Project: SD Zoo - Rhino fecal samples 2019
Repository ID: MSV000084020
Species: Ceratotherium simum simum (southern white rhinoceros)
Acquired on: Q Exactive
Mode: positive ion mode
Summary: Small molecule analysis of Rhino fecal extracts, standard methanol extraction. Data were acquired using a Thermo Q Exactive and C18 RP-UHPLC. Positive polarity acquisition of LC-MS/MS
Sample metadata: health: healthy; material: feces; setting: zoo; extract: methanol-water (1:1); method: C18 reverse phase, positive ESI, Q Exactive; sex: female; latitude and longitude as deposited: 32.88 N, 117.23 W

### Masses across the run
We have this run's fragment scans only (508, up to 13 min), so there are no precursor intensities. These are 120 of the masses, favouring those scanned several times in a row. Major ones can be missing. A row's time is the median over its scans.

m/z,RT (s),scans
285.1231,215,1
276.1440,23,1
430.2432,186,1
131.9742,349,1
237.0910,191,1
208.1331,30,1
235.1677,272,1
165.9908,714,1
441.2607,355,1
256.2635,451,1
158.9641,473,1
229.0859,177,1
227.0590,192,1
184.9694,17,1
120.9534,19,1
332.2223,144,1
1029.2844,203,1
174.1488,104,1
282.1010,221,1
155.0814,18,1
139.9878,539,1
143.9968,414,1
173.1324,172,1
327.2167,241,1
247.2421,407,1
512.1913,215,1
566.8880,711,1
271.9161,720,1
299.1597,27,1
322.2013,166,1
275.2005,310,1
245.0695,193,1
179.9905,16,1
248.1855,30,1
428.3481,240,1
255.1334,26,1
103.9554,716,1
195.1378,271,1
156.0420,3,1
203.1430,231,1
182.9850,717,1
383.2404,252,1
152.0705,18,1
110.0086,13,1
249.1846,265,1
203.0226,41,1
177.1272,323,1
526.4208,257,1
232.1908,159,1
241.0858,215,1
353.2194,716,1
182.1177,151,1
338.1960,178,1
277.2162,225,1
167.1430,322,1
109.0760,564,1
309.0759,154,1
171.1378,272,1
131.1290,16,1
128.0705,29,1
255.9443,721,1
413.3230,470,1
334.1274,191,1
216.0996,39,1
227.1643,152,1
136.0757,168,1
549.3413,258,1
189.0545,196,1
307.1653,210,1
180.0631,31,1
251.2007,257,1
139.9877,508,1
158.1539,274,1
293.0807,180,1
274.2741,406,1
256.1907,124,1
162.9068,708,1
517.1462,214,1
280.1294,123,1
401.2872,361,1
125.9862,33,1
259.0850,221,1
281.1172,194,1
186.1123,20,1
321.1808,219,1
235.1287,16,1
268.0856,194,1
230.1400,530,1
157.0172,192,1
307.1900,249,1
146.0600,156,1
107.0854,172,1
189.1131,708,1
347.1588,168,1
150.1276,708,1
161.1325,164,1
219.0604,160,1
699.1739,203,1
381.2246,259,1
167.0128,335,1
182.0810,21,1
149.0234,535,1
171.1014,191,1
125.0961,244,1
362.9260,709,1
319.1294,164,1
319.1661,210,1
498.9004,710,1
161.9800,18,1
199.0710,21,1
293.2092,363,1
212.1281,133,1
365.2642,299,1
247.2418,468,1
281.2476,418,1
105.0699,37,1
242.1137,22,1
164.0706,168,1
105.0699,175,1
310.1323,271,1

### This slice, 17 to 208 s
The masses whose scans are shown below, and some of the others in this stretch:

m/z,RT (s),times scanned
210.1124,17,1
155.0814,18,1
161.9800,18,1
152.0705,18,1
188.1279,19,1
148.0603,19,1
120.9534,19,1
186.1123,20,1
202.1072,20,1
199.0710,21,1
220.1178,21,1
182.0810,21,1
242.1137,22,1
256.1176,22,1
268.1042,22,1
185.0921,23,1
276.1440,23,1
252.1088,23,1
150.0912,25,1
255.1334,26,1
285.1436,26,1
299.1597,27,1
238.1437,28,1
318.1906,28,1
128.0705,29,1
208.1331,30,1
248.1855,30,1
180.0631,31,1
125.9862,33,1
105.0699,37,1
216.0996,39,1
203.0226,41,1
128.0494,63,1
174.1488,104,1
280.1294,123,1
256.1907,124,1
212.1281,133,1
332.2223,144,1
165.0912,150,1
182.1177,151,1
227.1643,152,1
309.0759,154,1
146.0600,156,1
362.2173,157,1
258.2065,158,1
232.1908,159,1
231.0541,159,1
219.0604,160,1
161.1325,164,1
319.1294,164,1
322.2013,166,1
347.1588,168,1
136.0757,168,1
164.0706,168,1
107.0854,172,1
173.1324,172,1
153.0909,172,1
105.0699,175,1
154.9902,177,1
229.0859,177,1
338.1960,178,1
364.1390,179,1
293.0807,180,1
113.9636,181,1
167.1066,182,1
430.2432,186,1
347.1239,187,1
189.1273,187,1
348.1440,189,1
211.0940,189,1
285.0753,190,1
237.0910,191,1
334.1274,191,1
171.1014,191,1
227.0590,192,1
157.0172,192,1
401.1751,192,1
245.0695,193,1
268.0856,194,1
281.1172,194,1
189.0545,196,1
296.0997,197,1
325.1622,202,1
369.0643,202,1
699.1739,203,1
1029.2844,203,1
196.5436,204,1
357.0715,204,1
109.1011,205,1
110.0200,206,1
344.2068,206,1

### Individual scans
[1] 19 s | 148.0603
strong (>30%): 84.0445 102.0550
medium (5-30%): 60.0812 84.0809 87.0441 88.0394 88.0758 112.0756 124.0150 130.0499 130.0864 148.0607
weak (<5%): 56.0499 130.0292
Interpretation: Composition C5H10NO4+; not identified further. Class: Carboxylic acids and derivatives.
Assigned peaks:
60.0812 C3H10N+
84.0445 C4H6NO+
87.0441 C4H7O2+
88.0394 C3H6NO2+
102.0550 C4H8NO2+
130.0499 C5H8NO3+
148.0607 C5H10NO4+ (precursor)

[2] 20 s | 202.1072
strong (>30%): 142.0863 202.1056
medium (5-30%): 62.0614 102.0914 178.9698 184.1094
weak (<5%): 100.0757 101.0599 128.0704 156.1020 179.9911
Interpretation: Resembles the [M+H]+ spectrum of a known compound (CCNC(CCCC(=O)O)C(=O)O, m/z 190.1074); the precursor differs by +C. 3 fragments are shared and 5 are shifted. Ion C9H16NO4+, neutral C9H15NO4. Treat the relationship as a lead only.
Assigned peaks:
100.0757 C5H10NO+
102.0914 C5H12NO+
128.0704 C6H10NO2+
142.0863 C7H12NO2+
156.1020 C8H14NO2+
202.1056 C9H16NO4+ (precursor)

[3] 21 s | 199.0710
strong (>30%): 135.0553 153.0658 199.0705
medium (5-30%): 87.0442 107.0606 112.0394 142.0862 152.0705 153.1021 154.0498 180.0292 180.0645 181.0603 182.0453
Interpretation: Ion C8H11N2O4+, likely [M+H]+ of C8H10N2O4; structure open.
Assigned peaks:
87.0442 C4H7O2+
107.0606 C6H7N2+
112.0394 C5H6NO2+
135.0553 C7H7N2O+
153.0658 C7H9N2O2+
154.0498 C7H8NO3+
181.0603 C8H9N2O3+
182.0453 C8H8NO4+
199.0705 C8H11N2O4+ (precursor)

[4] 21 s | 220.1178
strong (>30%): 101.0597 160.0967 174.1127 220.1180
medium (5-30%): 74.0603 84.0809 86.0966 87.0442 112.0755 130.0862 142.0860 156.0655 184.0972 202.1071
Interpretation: Ion C9H18NO5+, likely [M+H]+ of C9H17NO5; structure open.
Assigned peaks:
74.0603 C3H8NO+
84.0809 C5H10N+
86.0966 C5H12N+
87.0442 C4H7O2+
101.0597 C5H9O2+
112.0755 C6H10NO+
130.0862 C6H12NO2+
142.0860 C7H12NO2+
156.0655 C7H10NO3+
160.0967 C7H14NO3+
174.1127 C8H16NO3+
184.0972 C9H14NO3+
202.1071 C9H16NO4+
220.1180 C9H18NO5+ (precursor)

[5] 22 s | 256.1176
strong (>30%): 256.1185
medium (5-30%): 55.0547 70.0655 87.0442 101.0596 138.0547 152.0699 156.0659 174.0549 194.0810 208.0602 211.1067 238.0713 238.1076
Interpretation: Best ion formula, uncertain: C12H18NO5+.
Assigned peaks:
55.0547 C4H7+
70.0655 C4H8N+
87.0442 C4H7O2+
101.0596 C5H9O2+
138.0547 C7H8NO2+
152.0699 C8H10NO2+
156.0659 C7H10NO3+
174.0549 C10H8NO2+
194.0810 C10H12NO3+
208.0602 C10H10NO4+
238.1076 C12H16NO4+
256.1185 C12H18NO5+ (precursor)

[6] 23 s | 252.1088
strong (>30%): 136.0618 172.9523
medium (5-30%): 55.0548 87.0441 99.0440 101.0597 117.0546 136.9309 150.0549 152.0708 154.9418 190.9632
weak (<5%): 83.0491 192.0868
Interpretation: Ion C10H14N5O3+, likely [M+H]+ of C10H13N5O3; structure open.
Structure candidates for C10H13N5O3 [M+H]+, most likely first:
cordycepin, Nc1ncnc2c1ncn2C1OC(CO)CC1O (0.06)
Oxetanocin A, Nc1ncnc2c1ncn2C1OC(CO)C1CO (0.04)
Deoxyadenosine, Nc1ncnc2c1ncn2C1CC(O)C(CO)O1 (0.03)
other (0.87)
Assigned peaks:
55.0548 C4H7+
87.0441 C4H7O2+
99.0440 C5H7O2+
101.0597 C5H9O2+
117.0546 C5H9O3+
136.0618 C5H6N5+
150.0549 C8H8NO2+
152.0708 C8H10NO2+

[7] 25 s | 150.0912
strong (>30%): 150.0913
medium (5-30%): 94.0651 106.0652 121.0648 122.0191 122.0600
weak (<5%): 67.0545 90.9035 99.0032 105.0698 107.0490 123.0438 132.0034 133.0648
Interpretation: Composition C9H12NO+; not identified further.
Assigned peaks:
67.0545 C5H7+
94.0651 C6H8N+
105.0698 C8H9+
106.0652 C7H8N+
107.0490 C7H7O+
121.0648 C8H9O+
122.0600 C7H8NO+
133.0648 C9H9O+
150.0913 C9H12NO+ (precursor)

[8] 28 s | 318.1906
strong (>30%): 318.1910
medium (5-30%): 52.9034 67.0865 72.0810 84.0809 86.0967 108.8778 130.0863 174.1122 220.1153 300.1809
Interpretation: Best ion formula, uncertain: C15H28NO6+.
Structure candidates for C15H27NO6 [M+H]+, most likely first:
2-[[bis(2-carboxybutyl)amino]methyl]butanoic acid, CCC(CN(CC(CC)C(=O)O)CC(CC)C(=O)O)C(=O)O (0.12)
other (0.88)
Assigned peaks:
72.0810 C4H10N+
84.0809 C5H10N+
86.0967 C5H12N+
130.0863 C6H12NO2+
174.1122 C8H16NO3+
300.1809 C15H26NO5+
318.1910 C15H28NO6+ (precursor)

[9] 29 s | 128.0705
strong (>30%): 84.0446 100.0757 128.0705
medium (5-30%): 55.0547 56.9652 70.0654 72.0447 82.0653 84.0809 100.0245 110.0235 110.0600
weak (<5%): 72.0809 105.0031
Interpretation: Composition C6H10NO2+; not identified further.
Assigned peaks:
55.0547 C4H7+
70.0654 C4H8N+
72.0447 C3H6NO+
72.0809 C4H10N+
82.0653 C5H8N+
84.0446 C4H6NO+
84.0809 C5H10N+
100.0757 C5H10NO+
110.0600 C6H8NO+
128.0705 C6H10NO2+ (precursor)

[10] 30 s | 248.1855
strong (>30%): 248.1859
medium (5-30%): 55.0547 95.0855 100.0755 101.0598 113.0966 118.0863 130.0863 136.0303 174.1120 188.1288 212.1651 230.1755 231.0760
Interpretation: Composition C12H26NO4+; not identified further.
Assigned peaks:
55.0547 C4H7+
95.0855 C7H11+
100.0755 C5H10NO+
101.0598 C5H9O2+
113.0966 C7H13O+
118.0863 C5H12NO2+
130.0863 C6H12NO2+
174.1120 C8H16NO3+
188.1288 C9H18NO3+
212.1651 C12H22NO2+
230.1755 C12H24NO3+
248.1859 C12H26NO4+ (precursor)

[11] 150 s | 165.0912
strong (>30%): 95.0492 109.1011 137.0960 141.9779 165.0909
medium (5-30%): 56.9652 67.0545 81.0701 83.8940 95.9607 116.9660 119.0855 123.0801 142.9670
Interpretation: Composition C10H13O2+; not identified further.
Assigned peaks:
67.0545 C5H7+
81.0701 C6H9+
95.0492 C6H7O+
109.1011 C8H13+
119.0855 C9H11+
123.0801 C8H11O+
137.0960 C9H13O+
165.0909 C10H13O2+ (precursor)

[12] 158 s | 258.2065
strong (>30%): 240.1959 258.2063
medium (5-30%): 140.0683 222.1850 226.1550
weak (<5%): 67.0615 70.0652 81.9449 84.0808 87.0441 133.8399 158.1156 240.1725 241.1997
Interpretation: Ion C14H28NO3+, likely [M+H]+ of C14H27NO3; structure open.
Assigned peaks:
70.0652 C4H8N+
84.0808 C5H10N+
87.0441 C4H7O2+
222.1850 C14H24NO+
240.1959 C14H26NO2+
258.2063 C14H28NO3+ (precursor)

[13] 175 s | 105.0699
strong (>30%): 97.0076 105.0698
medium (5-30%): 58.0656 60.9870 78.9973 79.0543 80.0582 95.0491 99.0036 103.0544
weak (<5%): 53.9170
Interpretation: Composition C8H9+; not identified further. Some main peaks are unassigned, so the spectrum may be mixed.

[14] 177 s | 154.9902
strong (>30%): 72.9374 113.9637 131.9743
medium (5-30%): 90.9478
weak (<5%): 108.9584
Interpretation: Likely inorganic or metal-containing ion.

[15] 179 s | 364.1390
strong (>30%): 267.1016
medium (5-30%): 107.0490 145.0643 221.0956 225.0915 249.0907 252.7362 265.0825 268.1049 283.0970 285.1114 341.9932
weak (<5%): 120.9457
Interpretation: Composition C18H22NO7+; not identified further. This scan alone may not settle the call.
Assigned peaks:
107.0490 C7H7O+
145.0643 C10H9O+
221.0956 C16H13O+
225.0915 C15H13O2+
249.0907 C17H13O2+
267.1016 C17H15O3+
283.0970 C17H15O4+
285.1114 C17H17O4+

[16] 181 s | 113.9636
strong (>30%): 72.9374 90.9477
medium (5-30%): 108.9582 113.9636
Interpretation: Likely iron adduct ion: FeC2H4NO+.

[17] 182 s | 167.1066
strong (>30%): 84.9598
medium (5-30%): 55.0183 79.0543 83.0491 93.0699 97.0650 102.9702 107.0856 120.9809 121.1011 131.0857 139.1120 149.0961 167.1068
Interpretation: Composition C10H15O2+; not identified further. Some main peaks are unassigned, so the spectrum may be mixed.

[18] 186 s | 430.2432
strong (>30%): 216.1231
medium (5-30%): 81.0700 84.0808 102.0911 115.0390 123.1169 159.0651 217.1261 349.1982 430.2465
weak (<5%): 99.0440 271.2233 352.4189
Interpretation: Likely COC(=O)CCC(=O)OCCN1C(C)(C)CC(OC(=O)CCC(=O)OC)CC1(C)C (C21H35NO8, [M+H]+).
Structure candidates for C21H35NO8 [M+H]+, most likely first:
COC(=O)CCC(=O)OCCN1C(C)(C)CC(OC(=O)CCC(=O)OC)CC1(C)C (0.77)
other (0.23)
Assigned peaks:
81.0700 C6H9+
84.0808 C5H10N+ tetrahydropyridinium (piperidine type)
99.0440 C5H7O2+
102.0911 C5H12NO+
115.0390 C5H7O3+ (*C(=O)CCC(=O)OC)
123.1169 C9H15+
159.0651 C7H11O4+ (*CCOC(=O)CCC(=O)OC)
216.1231 C10H18NO4+
430.2465 C21H36NO8+ (precursor)

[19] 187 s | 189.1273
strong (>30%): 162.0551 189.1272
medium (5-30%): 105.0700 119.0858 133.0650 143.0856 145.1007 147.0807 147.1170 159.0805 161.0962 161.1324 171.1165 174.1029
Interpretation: Composition C13H17O+; not identified further.
Assigned peaks:
105.0700 C8H9+
119.0858 C9H11+
133.0650 C9H9O+
143.0856 C11H11+
145.1007 C11H13+
147.0807 C10H11O+
147.1170 C11H15+
159.0805 C11H11O+
161.0962 C11H13O+
161.1324 C12H17+
171.1165 C13H15+
189.1272 C13H17O+ (precursor)

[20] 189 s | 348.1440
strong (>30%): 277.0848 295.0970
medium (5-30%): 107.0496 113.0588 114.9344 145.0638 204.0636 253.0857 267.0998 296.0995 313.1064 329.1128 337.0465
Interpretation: Ion C18H22NO6+, likely [M+NH4]+ of C18H18O6; structure open.
Structure candidates for C18H18O6 [M+NH4]+, most likely first:
O=C(O)CCc1ccc(Oc2cc(CCC(=O)O)ccc2O)cc1 (0.09)
O=C(O)CCc1ccc(O)c(-c2cc(CCC(=O)O)ccc2O)c1 (0.08)
O=C(O)CC(c1cccc(O)c1)C(CC(=O)O)c1cccc(O)c1 (in silico) (0.03)
other (0.80)
Assigned peaks:
107.0496 C7H7O+
113.0588 C6H9O2+
145.0638 C10H9O+
253.0857 C16H13O3+
295.0970 C18H15O4+
313.1064 C18H17O5+

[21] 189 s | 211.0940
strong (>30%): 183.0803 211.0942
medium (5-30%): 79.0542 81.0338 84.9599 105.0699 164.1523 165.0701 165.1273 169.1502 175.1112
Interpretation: Best ion formula, uncertain: C9H16NaO4+. This scan alone may not settle the call.

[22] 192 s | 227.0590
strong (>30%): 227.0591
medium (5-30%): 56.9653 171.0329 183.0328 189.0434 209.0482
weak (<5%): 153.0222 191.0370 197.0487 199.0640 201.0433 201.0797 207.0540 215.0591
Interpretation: Likely metal adduct ion.

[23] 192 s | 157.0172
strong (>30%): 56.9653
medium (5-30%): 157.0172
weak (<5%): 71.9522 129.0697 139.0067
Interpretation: Likely inorganic or metal-containing ion.

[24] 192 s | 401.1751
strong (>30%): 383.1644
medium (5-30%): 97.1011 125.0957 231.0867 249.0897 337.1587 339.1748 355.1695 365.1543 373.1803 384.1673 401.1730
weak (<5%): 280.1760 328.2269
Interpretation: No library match. No formula scored well. Neutral losses: H2O to 383.1644, CH2O2 to 355.1695, CH2O2 + H2O to 337.1587. By mass alone: 125.0957 C8H13O+, 97.1011 C7H13+.

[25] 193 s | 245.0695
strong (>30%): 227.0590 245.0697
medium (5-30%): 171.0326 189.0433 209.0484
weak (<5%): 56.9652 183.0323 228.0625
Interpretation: Likely metal adduct ion.

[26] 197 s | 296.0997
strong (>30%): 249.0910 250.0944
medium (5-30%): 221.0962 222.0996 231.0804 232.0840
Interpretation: Best ion formula, uncertain: C18H15O4+. The selected precursor is its M+1 isotope peak.

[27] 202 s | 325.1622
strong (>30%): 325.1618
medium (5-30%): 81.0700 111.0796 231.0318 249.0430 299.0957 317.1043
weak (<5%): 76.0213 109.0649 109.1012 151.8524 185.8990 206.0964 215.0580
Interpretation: Best ion formula, uncertain: C15H26NaO6+. This scan alone may not settle the call.

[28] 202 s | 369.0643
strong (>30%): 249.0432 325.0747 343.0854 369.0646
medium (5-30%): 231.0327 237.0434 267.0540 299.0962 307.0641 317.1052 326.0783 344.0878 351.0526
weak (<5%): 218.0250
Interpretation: Likely metal adduct ion.

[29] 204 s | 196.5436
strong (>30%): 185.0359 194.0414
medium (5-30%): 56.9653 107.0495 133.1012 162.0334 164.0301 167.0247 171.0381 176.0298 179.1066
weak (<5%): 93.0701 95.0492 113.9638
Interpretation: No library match. No formula scored well.

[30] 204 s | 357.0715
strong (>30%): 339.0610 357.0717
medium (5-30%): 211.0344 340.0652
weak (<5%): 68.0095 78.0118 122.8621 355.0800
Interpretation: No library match. Tentative formulas, best first: C17H13N2O7+, score 0.75. Top candidate: [M+H]+ of C17H12N2O7. Under C17H13N2O7+: fragments: 339.0610 C17H11N2O6+, 211.0344 C8H7N2O5+. Neutral losses: H2O to 339.0610.

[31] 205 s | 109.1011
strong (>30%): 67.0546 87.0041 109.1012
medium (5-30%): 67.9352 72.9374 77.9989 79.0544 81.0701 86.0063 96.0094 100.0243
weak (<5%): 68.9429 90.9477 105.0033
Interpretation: Composition C8H13+; not identified further. This scan alone may not settle the call. Some main peaks are unassigned, so the spectrum may be mixed.

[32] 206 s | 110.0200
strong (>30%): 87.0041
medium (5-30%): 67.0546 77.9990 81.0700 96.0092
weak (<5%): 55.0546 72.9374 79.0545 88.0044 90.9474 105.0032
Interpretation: Likely inorganic or metal-containing ion. This scan alone may not settle the call.

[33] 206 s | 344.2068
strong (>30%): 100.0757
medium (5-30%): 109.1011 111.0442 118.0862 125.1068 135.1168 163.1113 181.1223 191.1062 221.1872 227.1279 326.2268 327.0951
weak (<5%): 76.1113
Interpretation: Ion C17H30NO6+, likely [M+H]+ of C17H29NO6; structure open.
Assigned peaks:
100.0757 C5H10NO+
109.1011 C8H13+
111.0442 C6H7O2+
118.0862 C5H12NO2+
135.1168 C10H15+
163.1113 C11H15O+
181.1223 C11H17O2+
227.1279 C12H19O4+

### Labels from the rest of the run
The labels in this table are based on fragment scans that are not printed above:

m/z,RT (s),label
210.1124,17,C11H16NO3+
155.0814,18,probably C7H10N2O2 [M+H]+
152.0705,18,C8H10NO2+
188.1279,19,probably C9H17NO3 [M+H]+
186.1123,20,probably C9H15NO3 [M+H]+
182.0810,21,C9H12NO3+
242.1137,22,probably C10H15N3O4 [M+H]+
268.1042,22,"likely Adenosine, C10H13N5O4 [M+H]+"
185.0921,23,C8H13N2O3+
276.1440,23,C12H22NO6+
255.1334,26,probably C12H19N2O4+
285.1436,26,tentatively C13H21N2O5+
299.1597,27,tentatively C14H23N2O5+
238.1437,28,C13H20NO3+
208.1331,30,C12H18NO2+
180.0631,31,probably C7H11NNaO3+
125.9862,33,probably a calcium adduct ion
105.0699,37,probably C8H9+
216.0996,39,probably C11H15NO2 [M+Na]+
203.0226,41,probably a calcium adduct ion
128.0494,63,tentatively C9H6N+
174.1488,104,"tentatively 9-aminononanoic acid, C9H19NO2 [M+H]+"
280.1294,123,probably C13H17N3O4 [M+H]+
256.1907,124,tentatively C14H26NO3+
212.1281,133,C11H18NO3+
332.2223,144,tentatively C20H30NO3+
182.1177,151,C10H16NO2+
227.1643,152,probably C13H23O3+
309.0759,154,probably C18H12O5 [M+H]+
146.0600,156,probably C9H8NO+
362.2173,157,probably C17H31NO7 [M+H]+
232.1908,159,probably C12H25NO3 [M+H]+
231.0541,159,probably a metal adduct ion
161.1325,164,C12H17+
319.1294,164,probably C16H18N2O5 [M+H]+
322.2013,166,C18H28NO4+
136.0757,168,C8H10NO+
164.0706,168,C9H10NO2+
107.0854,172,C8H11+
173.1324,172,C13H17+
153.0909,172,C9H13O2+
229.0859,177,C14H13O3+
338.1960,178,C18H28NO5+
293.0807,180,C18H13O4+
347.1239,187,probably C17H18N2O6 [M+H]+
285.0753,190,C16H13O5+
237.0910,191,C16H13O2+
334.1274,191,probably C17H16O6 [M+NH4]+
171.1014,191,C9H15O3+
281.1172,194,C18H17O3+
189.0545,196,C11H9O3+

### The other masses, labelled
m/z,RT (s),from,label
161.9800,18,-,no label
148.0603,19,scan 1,C5H10NO4+
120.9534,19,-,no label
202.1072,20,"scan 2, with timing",probably [M+H-H2O]+ of the molecule that gives 220.1178 (C9H17NO5)
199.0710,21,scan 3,probably C8H10N2O4 [M+H]+
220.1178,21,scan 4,probably C9H17NO5 [M+H]+
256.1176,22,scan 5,tentatively C12H18NO5+
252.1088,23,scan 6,probably C10H13N5O3 [M+H]+
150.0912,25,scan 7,C9H12NO+
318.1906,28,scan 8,tentatively C15H28NO6+
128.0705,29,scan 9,C6H10NO2+
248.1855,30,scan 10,C12H26NO4+
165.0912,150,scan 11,C10H13O2+
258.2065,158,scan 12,probably C14H27NO3 [M+H]+
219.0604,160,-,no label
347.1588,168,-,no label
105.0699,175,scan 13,probably C8H9+ (the spectrum may be mixed)
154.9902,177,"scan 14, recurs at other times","probably an inorganic or metal-containing ion (perhaps background, or a peak's tail)"
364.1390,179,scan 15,probably C18H22NO7+
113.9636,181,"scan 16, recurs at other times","probably an iron adduct ion (perhaps background, or a peak's tail)"
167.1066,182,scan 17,probably C10H15O2+ (the spectrum may be mixed)
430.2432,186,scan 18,"likely COC(=O)CCC(=O)OCCN1C(C)(C)CC(OC(=O)CCC(=O)OC)CC1(C)C, C21H35NO8 [M+H]+, usually a lab contaminant"
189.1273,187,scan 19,C13H17O+
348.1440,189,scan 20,probably C18H18O6 [M+NH4]+
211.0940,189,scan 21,tentatively C9H16NaO4+
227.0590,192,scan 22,probably a metal adduct ion
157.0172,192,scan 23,probably an inorganic or metal-containing ion
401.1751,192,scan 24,no label
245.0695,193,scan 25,probably a metal adduct ion
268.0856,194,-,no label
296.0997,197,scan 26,perhaps an isotope peak of C18H15O4+
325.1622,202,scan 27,tentatively C15H26NaO6+
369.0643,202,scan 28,probably a metal adduct ion
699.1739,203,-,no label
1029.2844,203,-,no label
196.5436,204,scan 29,no label
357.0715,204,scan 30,no label
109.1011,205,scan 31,probably C8H13+ (the spectrum may be mixed)
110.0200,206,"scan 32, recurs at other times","probably an inorganic or metal-containing ion (perhaps background, or a peak's tail)"
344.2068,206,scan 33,probably C17H29NO6 [M+H]+

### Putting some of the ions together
- At 21 s, 2 masses probably come from one molecule, C9H17NO5: 220.1178 [M+H]+ and 202.1072 [M+H-H2O]+.